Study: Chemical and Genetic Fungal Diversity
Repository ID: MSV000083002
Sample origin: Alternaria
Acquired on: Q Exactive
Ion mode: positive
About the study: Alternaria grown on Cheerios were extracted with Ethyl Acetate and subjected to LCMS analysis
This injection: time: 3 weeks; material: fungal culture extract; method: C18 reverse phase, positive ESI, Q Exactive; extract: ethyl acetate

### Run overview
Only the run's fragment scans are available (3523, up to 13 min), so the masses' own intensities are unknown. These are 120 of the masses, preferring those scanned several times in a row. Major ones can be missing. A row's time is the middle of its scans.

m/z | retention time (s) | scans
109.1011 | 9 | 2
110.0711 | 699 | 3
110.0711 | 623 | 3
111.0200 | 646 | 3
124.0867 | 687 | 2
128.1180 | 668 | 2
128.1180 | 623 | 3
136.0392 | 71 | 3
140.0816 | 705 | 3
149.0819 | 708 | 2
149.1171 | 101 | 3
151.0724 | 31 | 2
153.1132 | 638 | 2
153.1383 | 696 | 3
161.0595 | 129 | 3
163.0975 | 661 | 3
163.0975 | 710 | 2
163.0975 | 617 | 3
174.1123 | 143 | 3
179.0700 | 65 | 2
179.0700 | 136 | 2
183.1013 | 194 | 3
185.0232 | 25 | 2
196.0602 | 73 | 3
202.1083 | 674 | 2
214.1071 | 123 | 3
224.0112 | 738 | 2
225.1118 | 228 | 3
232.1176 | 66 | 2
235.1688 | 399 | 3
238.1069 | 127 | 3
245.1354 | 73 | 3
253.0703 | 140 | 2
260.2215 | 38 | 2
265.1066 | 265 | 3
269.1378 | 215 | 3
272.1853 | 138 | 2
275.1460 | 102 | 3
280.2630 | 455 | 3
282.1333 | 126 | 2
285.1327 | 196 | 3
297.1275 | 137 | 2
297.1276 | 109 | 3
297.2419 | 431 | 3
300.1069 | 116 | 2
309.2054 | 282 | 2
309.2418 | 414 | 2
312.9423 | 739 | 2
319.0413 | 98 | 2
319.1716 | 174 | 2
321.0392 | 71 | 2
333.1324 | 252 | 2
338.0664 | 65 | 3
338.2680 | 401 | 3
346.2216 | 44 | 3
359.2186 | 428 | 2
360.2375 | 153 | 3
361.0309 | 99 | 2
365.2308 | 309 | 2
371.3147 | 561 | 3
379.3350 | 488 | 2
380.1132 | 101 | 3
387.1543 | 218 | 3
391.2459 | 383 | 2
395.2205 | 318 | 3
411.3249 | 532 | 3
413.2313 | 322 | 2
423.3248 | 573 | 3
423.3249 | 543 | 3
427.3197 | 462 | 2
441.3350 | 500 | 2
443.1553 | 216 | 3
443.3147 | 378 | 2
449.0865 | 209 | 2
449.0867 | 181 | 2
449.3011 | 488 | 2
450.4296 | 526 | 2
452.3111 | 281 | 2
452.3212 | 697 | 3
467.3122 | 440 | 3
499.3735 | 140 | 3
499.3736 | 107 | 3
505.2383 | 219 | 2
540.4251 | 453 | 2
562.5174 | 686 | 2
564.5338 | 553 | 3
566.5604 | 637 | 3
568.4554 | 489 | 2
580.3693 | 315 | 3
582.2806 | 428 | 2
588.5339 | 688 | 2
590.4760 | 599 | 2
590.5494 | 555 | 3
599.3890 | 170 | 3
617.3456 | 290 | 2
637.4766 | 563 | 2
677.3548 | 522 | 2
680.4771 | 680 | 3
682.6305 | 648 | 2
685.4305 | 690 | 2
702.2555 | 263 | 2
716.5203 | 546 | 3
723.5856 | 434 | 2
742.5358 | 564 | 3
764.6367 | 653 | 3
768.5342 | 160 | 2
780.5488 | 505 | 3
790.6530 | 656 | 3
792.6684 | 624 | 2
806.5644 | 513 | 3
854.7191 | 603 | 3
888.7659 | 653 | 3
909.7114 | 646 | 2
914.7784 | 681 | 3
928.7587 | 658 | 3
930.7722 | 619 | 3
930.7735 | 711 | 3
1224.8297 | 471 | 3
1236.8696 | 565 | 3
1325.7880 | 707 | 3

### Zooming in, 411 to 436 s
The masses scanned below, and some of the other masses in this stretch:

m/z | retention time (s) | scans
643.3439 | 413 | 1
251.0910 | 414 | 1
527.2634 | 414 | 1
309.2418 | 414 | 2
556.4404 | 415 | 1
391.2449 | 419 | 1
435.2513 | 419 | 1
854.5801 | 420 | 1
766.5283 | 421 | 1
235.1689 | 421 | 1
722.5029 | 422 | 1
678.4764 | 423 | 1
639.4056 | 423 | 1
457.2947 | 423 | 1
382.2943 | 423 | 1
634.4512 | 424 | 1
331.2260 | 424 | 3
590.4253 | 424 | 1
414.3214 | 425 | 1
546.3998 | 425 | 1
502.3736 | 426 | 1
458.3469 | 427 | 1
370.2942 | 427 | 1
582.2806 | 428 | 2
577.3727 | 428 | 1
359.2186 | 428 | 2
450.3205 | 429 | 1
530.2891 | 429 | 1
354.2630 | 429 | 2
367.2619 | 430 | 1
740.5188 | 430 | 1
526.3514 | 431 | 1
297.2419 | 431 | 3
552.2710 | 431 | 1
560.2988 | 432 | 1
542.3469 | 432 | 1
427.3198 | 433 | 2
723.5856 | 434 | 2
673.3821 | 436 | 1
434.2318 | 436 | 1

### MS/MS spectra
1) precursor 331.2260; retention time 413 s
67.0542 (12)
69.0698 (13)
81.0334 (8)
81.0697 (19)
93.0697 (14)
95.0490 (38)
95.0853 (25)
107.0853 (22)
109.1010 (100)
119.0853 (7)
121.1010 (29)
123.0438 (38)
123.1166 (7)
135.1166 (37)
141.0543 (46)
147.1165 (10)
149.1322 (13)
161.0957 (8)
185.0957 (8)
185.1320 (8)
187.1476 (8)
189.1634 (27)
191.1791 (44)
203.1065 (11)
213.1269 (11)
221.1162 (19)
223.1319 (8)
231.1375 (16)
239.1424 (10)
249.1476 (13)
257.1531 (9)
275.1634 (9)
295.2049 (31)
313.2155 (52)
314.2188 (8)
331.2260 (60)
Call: Ion formula C21H31O3+; adduct and structure open. Likely class: Prenol lipids.
Peak formulas, by exact mass:
67.0542: C5H7+
69.0698: C5H9+
81.0334: C5H5O+
81.0697: C6H9+
93.0697: C7H9+
95.0490: C6H7O+
95.0853: C7H11+
107.0853: C8H11+
109.1010: C8H13+
119.0853: C9H11+
121.1010: C9H13+
123.0438: C7H7O2+
123.1166: C9H15+
135.1166: C10H15+
141.0543: C7H9O3+
147.1165: C11H15+
149.1322: C11H17+
161.0957: C11H13O+
185.0957: C13H13O+
185.1320: C14H17+
187.1476: C14H19+
189.1634: C14H21+
191.1791: C14H23+
203.1065: C13H15O2+
213.1269: C15H17O+
221.1162: C13H17O3+
223.1319: C13H19O3+
231.1375: C15H19O2+
249.1476: C15H21O3+ (C6H10 lost)
257.1531: C17H21O2+ (C4H10O lost)
275.1634: C17H23O3+ (C4H8 lost)
295.2049: C21H27O+ (2 H2O lost)
313.2155: C21H29O2+ (H2O lost)
331.2260: C21H31O3+ precursor

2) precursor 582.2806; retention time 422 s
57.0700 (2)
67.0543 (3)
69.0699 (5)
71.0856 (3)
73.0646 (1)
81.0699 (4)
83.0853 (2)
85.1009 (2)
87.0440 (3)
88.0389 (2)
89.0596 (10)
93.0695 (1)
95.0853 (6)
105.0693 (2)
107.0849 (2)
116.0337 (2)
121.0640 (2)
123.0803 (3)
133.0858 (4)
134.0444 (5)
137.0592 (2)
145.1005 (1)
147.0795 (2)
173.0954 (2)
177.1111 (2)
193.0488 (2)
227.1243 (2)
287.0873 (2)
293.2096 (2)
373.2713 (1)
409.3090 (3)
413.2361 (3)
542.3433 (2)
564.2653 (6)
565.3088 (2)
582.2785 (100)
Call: Small ions: 145.1005 C11H13+, 133.0858 C6H13O3+, 123.0803 C8H11O+, 116.0337 C4H6NO3+, 107.0849 C8H11+, 105.0693 C8H9+, 95.0853 C7H11+, 93.0695 C7H9+, 89.0596 C4H9O2+, 88.0389 C3H6NO2+, 87.0440 C4H7O2+, 85.1009 C6H13+, 83.0853 C6H11+, 81.0699 C6H9+, 73.0646 C4H9O+, 71.0856 C5H11+, 69.0699 C5H9+, 67.0543 C5H7+, 57.0700 C4H9+. Possible markers: 133.0858 (polyethylene glycol unit), 89.0596 (polyethylene glycol unit).

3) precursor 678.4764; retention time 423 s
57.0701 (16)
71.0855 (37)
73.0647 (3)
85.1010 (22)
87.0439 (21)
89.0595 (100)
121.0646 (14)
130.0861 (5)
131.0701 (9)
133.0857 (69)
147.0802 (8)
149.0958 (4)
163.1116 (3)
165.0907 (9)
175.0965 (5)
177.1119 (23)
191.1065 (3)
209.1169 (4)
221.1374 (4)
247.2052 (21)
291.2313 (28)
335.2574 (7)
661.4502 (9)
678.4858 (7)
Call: Tentatively CCCCCCCCCc1ccc(OCCOCCOCCOCCOCCOCCOCCOCCOCCOCCO)cc1 or a related isomer (C35H64O11, [M+NH4]+).
Chance of each structure for C35H64O11 [M+NH4]+:
CCCCCCCCCc1ccc(OCCOCCOCCOCCOCCOCCOCCOCCOCCOCCO)cc1 (0.18)
CCCCCCC(C)(C)c1ccc(OCCOCCOCCOCCOCCOCCOCCOCCOCCOCCO)cc1 (0.14)
CC(C)CC(C)CC(C)c1ccc(OCCOCCOCCOCCOCCOCCOCCOCCOCCOCCO)cc1 (0.06)
none of these (0.62)
Peak formulas, by exact mass:
57.0701: C4H9+
71.0855: C5H11+
85.1010: C6H13+
87.0439: C4H7O2+
89.0595: C4H9O2+
121.0646: C8H9O+
131.0701: C6H11O3+
133.0857: C6H13O3+
147.0802: C10H11O+
149.0958: C10H13O+
165.0907: C10H13O2+
175.0965: C8H15O4+
177.1119: C8H17O4+
209.1169: C12H17O3+
247.2052: C17H27O+
291.2313: C19H31O2+
335.2574: C21H35O3+
661.4502: C35H65O11+ (NH3 lost)

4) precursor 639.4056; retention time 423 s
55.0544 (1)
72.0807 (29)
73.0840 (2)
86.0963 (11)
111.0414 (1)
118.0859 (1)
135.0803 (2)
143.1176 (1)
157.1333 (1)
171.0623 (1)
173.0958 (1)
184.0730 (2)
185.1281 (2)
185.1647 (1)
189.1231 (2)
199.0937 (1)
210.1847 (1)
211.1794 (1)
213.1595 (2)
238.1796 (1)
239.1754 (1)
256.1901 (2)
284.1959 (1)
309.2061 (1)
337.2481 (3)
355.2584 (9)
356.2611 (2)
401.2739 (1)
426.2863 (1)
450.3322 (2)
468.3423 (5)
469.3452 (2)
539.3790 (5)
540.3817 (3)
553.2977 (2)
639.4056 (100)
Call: Small ions: 135.0803 C9H11O+, 86.0963 C5H12N+, 72.0807 C4H10N+.

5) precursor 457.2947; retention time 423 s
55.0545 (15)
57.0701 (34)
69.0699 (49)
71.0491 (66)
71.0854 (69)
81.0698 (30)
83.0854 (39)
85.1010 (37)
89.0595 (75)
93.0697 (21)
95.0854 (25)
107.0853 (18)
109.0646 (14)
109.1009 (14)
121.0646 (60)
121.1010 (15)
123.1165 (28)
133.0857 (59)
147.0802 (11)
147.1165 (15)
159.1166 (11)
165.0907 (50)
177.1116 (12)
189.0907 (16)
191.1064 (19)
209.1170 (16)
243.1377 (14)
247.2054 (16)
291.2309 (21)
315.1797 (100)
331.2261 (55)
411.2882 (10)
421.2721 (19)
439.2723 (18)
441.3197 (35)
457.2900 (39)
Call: Best ion formula, uncertain: C28H41O5+. This scan alone may not settle the call.
Peak formulas, by exact mass:
55.0545: C4H7+
57.0701: C4H9+
69.0699: C5H9+
71.0491: C4H7O+
71.0854: C5H11+
81.0698: C6H9+
83.0854: C6H11+
85.1010: C6H13+
93.0697: C7H9+
95.0854: C7H11+
107.0853: C8H11+
109.0646: C7H9O+
109.1009: C8H13+
121.0646: C8H9O+
121.1010: C9H13+
123.1165: C9H15+
147.0802: C10H11O+
147.1165: C11H15+
159.1166: C12H15+
165.0907: C10H13O2+
189.0907: C12H13O2+
191.1064: C12H15O2+
209.1170: C12H17O3+
243.1377: C16H19O2+
247.2054: C17H27O+
291.2309: C19H31O2+
331.2261: C21H31O3+
411.2882: C27H39O3+ (CH2O2 lost)
421.2721: C28H37O3+ (2 H2O lost)
457.2900: C28H41O5+ precursor

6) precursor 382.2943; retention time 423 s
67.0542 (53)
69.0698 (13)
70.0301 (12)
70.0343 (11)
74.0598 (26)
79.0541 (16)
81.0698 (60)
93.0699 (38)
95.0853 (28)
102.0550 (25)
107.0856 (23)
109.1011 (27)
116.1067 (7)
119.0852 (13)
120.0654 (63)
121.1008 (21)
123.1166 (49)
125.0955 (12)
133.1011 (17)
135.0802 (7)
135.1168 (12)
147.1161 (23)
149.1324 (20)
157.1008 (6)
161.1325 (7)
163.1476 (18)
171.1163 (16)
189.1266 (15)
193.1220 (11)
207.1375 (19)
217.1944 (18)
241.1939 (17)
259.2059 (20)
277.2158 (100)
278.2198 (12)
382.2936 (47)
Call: Ion formula C22H40NO4+; adduct and structure open. Likely class: Carboxylic acids and derivatives. This scan alone may not settle the call.
Peak formulas, by exact mass:
67.0542: C5H7+
69.0698: C5H9+
74.0598: C3H8NO+
79.0541: C6H7+
81.0698: C6H9+
93.0699: C7H9+
95.0853: C7H11+
102.0550: C4H8NO2+
107.0856: C8H11+
109.1011: C8H13+
116.1067: C6H14NO+
119.0852: C9H11+
120.0654: C4H10NO3+
121.1008: C9H13+
123.1166: C9H15+
125.0955: C8H13O+
133.1011: C10H13+
135.0802: C9H11O+
135.1168: C10H15+
147.1161: C11H15+
149.1324: C11H17+
157.1008: C12H13+
161.1325: C12H17+
163.1476: C12H19+
171.1163: C13H15+
189.1266: C13H17O+
193.1220: C12H17O2+
207.1375: C13H19O2+
217.1944: C16H25+
277.2158: C18H29O2+
382.2936: C22H40NO4+ precursor

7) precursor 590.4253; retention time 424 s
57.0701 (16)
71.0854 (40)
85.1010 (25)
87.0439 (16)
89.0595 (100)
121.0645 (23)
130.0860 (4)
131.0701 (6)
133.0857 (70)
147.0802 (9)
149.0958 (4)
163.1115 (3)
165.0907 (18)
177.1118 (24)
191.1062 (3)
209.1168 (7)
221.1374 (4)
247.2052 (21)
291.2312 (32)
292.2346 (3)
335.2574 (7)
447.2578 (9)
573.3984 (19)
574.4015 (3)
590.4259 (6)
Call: Tentatively CCCCCCCCCc1ccc(OCCOCCOCCOCCOCCOCCOCCOCCO)cc1 or a related isomer (C31H56O9, [M+NH4]+). Likely class: Phenol ethers.
Chance of each structure for C31H56O9 [M+NH4]+:
CCCCCCCCCc1ccc(OCCOCCOCCOCCOCCOCCOCCOCCO)cc1 (0.30)
CCCCCCC(C)(C)c1ccc(OCCOCCOCCOCCOCCOCCOCCOCCO)cc1 (0.20)
none of these (0.50)
Peak formulas, by exact mass:
57.0701: C4H9+
71.0854: C5H11+
85.1010: C6H13+
87.0439: C4H7O2+
121.0645: C8H9O+
131.0701: C6H11O3+
147.0802: C10H11O+
149.0958: C10H13O+
165.0907: C10H13O2+
209.1168: C12H17O3+
247.2052: C17H27O+
291.2312: C19H31O2+
447.2578: C22H39O9+
573.3984: C31H57O9+ (NH3 lost)
590.4259: C31H60NO9+ precursor

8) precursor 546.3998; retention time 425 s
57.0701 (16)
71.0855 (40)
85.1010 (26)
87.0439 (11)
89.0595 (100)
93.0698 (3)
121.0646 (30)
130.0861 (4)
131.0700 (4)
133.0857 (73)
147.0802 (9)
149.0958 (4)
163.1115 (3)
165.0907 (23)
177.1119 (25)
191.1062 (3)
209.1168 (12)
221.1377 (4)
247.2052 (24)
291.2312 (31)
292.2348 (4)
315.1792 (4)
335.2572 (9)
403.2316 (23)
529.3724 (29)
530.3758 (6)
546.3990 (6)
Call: Tentatively CCCCCCCCCc1ccc(OCCOCCOCCOCCOCCOCCOCCO)cc1 or a related isomer (C29H52O8, [M+NH4]+). Likely class: Benzene and substituted derivatives.
Chance of each structure for C29H52O8 [M+NH4]+:
CCCCCCCCCc1ccc(OCCOCCOCCOCCOCCOCCOCCO)cc1 (0.22)
CCCCCCC(C)(C)c1ccc(OCCOCCOCCOCCOCCOCCOCCO)cc1 (0.18)
none of these (0.60)
Peak formulas, by exact mass:
57.0701: C4H9+
71.0855: C5H11+
85.1010: C6H13+
87.0439: C4H7O2+
121.0646: C8H9O+
147.0802: C10H11O+
165.0907: C10H13O2+
209.1168: C12H17O3+
247.2052: C17H27O+
291.2312: C19H31O2+
403.2316: C20H35O8+
529.3724: C29H53O8+ (NH3 lost)
546.3990: C29H56NO8+ precursor

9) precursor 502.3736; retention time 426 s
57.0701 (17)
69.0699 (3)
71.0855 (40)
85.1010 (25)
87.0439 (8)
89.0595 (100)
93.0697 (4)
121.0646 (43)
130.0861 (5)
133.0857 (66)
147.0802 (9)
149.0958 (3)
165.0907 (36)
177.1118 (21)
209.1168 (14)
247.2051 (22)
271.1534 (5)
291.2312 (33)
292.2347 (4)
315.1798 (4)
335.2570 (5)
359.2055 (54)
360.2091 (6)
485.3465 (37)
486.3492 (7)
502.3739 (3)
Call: C27H52NO7+; most likely C27H48O7 as [M+NH4]+. No structure assigned. Likely class: Benzene and substituted derivatives.
Chance of each structure for C27H48O7 [M+NH4]+:
CCCCCCC(C)(C)c1ccc(OCCOCCOCCOCCOCCOCCO)cc1 (0.21)
CCCCCCCCCc1ccc(OCCOCCOCCOCCOCCOCCO)cc1 (0.14)
none of these (0.65)
Peak formulas, by exact mass:
57.0701: C4H9+
71.0855: C5H11+
85.1010: C6H13+
87.0439: C4H7O2+
121.0646: C8H9O+
147.0802: C10H11O+
165.0907: C10H13O2+
209.1168: C12H17O3+
247.2051: C17H27O+
271.1534: C14H23O5+
359.2055: C18H31O7+
485.3465: C27H49O7+ (NH3 lost)
502.3739: C27H52NO7+ precursor

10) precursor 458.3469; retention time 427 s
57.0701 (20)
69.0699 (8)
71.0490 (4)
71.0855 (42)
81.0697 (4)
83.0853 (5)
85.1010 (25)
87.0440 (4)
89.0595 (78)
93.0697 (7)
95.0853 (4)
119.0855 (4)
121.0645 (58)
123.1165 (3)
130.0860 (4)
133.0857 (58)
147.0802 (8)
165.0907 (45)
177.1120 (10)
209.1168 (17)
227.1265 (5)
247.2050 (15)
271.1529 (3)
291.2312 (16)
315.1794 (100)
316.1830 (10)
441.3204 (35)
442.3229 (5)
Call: C25H48NO6+; most likely C25H44O6 as [M+NH4]+. No structure assigned. Likely class: Benzene and substituted derivatives.
Chance of each structure for C25H44O6 [M+NH4]+:
CCCCCCC(C)(C)c1ccc(OCCOCCOCCOCCOCCO)cc1 (0.28)
CCCCCCCCCc1ccc(OCCOCCOCCOCCOCCO)cc1 (0.14)
none of these (0.58)
Peak formulas, by exact mass:
57.0701: C4H9+
69.0699: C5H9+
71.0855: C5H11+
83.0853: C6H11+
85.1010: C6H13+
93.0697: C7H9+
121.0645: C8H9O+
147.0802: C10H11O+
165.0907: C10H13O2+
209.1168: C12H17O3+
227.1265: C12H19O4+
247.2050: C17H27O+
315.1794: C16H27O6+
441.3204: C25H45O6+ (NH3 lost)

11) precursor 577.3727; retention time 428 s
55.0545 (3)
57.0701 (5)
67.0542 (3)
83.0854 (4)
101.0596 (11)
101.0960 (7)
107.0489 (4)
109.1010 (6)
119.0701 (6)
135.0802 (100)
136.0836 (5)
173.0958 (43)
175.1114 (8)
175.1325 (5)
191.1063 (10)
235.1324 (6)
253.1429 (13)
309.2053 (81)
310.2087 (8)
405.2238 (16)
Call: C33H53O8+; most likely C33H52O8 as [M+H]+. No structure assigned.
Chance of each structure for C33H52O8 [M+H]+:
CCCCOCCOCC(O)COc1ccc(C(C)(C)c2ccc(OCC(O)COCCOCCCC)cc2)cc1 (in silico) (0.17)
none of these (0.83)
Peak formulas, by exact mass:
57.0701: C4H9+
101.0596: C5H9O2+
101.0960: C6H13O+
109.1010: C8H13+
119.0701: C5H11O3+
135.0802: C9H11O+
173.0958: C12H13O+
175.1114: C12H15O+
175.1325: C9H19O3+
191.1063: C12H15O2+
235.1324: C14H19O3+
253.1429: C14H21O4+
309.2053: C18H29O4+

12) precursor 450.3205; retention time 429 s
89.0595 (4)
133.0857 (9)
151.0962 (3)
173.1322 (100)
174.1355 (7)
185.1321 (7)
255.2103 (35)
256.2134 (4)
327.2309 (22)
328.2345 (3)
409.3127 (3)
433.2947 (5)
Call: [M+NH4]+ of C26H40O5, probably CC(C)c1ccc2c(c1)CCC1C(C)(C(=O)OCCOCCOCCO)CCCC21C. Likely class: Prenol lipids.
Chance of each structure for C26H40O5 [M+NH4]+:
CC(C)c1ccc2c(c1)CCC1C(C)(C(=O)OCCOCCOCCO)CCCC21C (0.74)
none of these (0.26)
Peak formulas, by exact mass:
173.1322: C13H17+
185.1321: C14H17+
255.2103: C19H27+ from *C1(C)CCCC2(C)c3ccc(C(C)C)cc3CCC12
433.2947: C26H41O5+ (NH3 lost)

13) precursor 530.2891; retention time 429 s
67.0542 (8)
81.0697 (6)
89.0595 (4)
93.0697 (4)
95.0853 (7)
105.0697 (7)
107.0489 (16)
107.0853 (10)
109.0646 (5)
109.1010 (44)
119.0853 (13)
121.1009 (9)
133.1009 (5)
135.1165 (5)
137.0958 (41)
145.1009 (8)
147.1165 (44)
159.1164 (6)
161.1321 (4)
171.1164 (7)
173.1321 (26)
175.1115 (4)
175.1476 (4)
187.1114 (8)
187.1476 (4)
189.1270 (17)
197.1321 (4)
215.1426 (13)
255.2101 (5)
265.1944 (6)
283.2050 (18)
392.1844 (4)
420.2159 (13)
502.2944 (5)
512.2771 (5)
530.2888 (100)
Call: Precursor ion composition C33H40NO5+; no structure assigned.
Peak formulas, by exact mass:
67.0542: C5H7+
81.0697: C6H9+
93.0697: C7H9+
95.0853: C7H11+
105.0697: C8H9+
107.0489: C7H7O+
107.0853: C8H11+
109.0646: C7H9O+
109.1010: C8H13+
119.0853: C9H11+
121.1009: C9H13+
133.1009: C10H13+
135.1165: C10H15+
137.0958: C9H13O+
145.1009: C11H13+
147.1165: C11H15+
159.1164: C12H15+
161.1321: C12H17+
171.1164: C13H15+
173.1321: C13H17+
175.1115: C12H15O+
175.1476: C13H19+
187.1114: C13H15O+
187.1476: C14H19+
189.1270: C13H17O+
197.1321: C15H17+
215.1426: C15H19O+
255.2101: C19H27+
265.1944: C20H25+
283.2050: C20H27O+
392.1844: C24H26NO4+
420.2159: C26H30NO4+
502.2944: C32H40NO4+ (CO lost)
512.2771: C33H38NO4+ (H2O lost)
530.2888: C33H40NO5+ precursor

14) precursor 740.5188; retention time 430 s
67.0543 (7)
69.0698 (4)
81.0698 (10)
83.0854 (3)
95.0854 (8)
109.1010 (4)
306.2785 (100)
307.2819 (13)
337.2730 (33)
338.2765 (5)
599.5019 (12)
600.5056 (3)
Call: C41H75NO8P+; most likely C41H74NO8P as [M+H]+. No structure assigned. Likely class: Glycerophospholipids.
Peak formulas, by exact mass:
67.0543: C5H7+
69.0698: C5H9+
81.0698: C6H9+
95.0854: C7H11+
306.2785: C20H36NO+
337.2730: C21H37O3+
599.5019: C39H67O4+

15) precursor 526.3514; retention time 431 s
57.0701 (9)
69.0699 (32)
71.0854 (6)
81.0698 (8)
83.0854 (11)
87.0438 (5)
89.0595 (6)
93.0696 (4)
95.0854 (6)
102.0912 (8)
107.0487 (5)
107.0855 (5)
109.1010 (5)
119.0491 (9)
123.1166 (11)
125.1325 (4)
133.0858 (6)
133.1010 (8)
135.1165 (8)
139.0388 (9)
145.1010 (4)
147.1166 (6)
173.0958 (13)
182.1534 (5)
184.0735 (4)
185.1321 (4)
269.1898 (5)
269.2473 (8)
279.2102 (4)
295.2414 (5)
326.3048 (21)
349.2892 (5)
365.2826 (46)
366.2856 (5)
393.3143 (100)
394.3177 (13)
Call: Best ion formula, uncertain: C32H48NO5+. This ion alone may not settle the call.
Peak formulas, by exact mass:
57.0701: C4H9+
69.0699: C5H9+
71.0854: C5H11+
81.0698: C6H9+
83.0854: C6H11+
87.0438: C4H7O2+
95.0854: C7H11+
102.0912: C5H12NO+
107.0487: C7H7O+
107.0855: C8H11+
109.1010: C8H13+
119.0491: C8H7O+
123.1166: C9H15+
125.1325: C9H17+
133.1010: C10H13+
135.1165: C10H15+
139.0388: C7H7O3+
145.1010: C11H13+
147.1166: C11H15+
173.0958: C12H13O+
182.1534: C11H20NO+
185.1321: C14H17+
269.1898: C19H25O+
269.2473: C17H33O2+
295.2414: C22H31+
326.3048: C20H40NO2+
349.2892: C26H37+
365.2826: C26H37O+
393.3143: C28H41O+

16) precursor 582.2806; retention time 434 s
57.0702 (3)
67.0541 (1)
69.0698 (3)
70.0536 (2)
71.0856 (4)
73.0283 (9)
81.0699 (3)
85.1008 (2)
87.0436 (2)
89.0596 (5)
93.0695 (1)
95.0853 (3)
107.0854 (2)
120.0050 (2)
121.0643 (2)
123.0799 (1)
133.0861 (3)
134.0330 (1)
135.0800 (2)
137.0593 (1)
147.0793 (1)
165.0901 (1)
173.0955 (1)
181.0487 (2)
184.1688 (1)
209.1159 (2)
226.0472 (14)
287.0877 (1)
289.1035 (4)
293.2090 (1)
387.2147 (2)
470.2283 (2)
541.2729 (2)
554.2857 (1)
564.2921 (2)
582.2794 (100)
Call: Mass differences fit CO to 554.2857. Small ions: 135.0800 C9H11O+, 133.0861 C6H13O3+, 123.0799 C8H11O+, 121.0643 C8H9O+, 107.0854 C8H11+, 95.0853 C7H11+, 93.0695 C7H9+, 89.0596 C4H9O2+, 87.0436 C4H7O2+, 85.1008 C6H13+, 81.0699 C6H9+, 73.0283 C3H5O2+, 71.0856 C5H11+, 69.0698 C5H9+, 67.0541 C5H7+, 57.0702 C4H9+. Possible markers: 133.0861 (polyethylene glycol unit), 89.0596 (polyethylene glycol unit). Tentative formulas, best first: C29H45NO9P+, score 0.13.

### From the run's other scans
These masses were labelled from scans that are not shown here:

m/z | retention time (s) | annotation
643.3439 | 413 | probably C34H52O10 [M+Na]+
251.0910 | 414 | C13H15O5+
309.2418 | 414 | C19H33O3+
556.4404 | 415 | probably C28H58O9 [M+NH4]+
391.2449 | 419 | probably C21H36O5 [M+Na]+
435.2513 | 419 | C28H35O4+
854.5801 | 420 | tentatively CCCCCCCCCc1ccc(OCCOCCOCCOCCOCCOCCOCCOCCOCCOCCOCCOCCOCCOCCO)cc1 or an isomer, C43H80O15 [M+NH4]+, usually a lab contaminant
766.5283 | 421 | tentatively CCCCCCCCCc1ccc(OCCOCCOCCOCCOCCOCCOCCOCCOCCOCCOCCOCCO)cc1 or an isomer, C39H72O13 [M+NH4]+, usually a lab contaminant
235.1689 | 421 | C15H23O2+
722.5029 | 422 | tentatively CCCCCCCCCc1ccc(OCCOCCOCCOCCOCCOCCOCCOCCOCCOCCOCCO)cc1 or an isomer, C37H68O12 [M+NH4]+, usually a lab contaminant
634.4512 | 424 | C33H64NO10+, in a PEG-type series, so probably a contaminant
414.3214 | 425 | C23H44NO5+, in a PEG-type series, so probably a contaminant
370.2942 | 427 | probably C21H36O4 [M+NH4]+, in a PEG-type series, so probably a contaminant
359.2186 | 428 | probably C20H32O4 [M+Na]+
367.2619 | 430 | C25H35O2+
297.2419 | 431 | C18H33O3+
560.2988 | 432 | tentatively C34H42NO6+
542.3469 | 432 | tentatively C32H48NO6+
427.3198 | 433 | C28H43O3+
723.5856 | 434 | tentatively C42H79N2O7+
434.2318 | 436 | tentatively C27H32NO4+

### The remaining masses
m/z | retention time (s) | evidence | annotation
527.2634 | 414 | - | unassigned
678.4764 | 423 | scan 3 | tentatively CCCCCCCCCc1ccc(OCCOCCOCCOCCOCCOCCOCCOCCOCCOCCO)cc1 or an isomer, C35H64O11 [M+NH4]+, usually a lab contaminant
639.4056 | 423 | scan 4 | unassigned
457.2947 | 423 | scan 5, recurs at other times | tentatively C28H41O5+ (perhaps background, or a peak's tail)
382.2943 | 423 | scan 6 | probably C22H40NO4+
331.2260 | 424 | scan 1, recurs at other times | C21H31O3+ (perhaps background, or a peak's tail)
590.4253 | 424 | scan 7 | tentatively CCCCCCCCCc1ccc(OCCOCCOCCOCCOCCOCCOCCOCCO)cc1 or an isomer, C31H56O9 [M+NH4]+, usually a lab contaminant
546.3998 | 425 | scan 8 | tentatively CCCCCCCCCc1ccc(OCCOCCOCCOCCOCCOCCOCCO)cc1 or an isomer, C29H52O8 [M+NH4]+, usually a lab contaminant
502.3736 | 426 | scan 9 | probably C27H48O7 [M+NH4]+, in a PEG-type series, so probably a contaminant
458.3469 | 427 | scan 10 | probably C25H44O6 [M+NH4]+, in a PEG-type series, so probably a contaminant
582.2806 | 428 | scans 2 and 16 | unassigned
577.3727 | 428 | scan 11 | probably C33H52O8 [M+H]+
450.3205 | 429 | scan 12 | likely CC(C)c1ccc2c(c1)CCC1C(C)(C(=O)OCCOCCOCCO)CCCC21C, C26H40O5 [M+NH4]+, usually a lab contaminant
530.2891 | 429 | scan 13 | C33H40NO5+
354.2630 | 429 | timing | probably [M+NH4]+ of the molecule that gives 359.2186 (C20H32O4)
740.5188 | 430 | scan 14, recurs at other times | probably C41H74NO8P [M+H]+ (perhaps background, or a peak's tail)
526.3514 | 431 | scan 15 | tentatively C32H48NO5+
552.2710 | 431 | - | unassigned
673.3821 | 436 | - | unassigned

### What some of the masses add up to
- At 428 s, 2 masses probably come from one molecule, C20H32O4: 359.2186 [M+Na]+ and 354.2630 [M+NH4]+.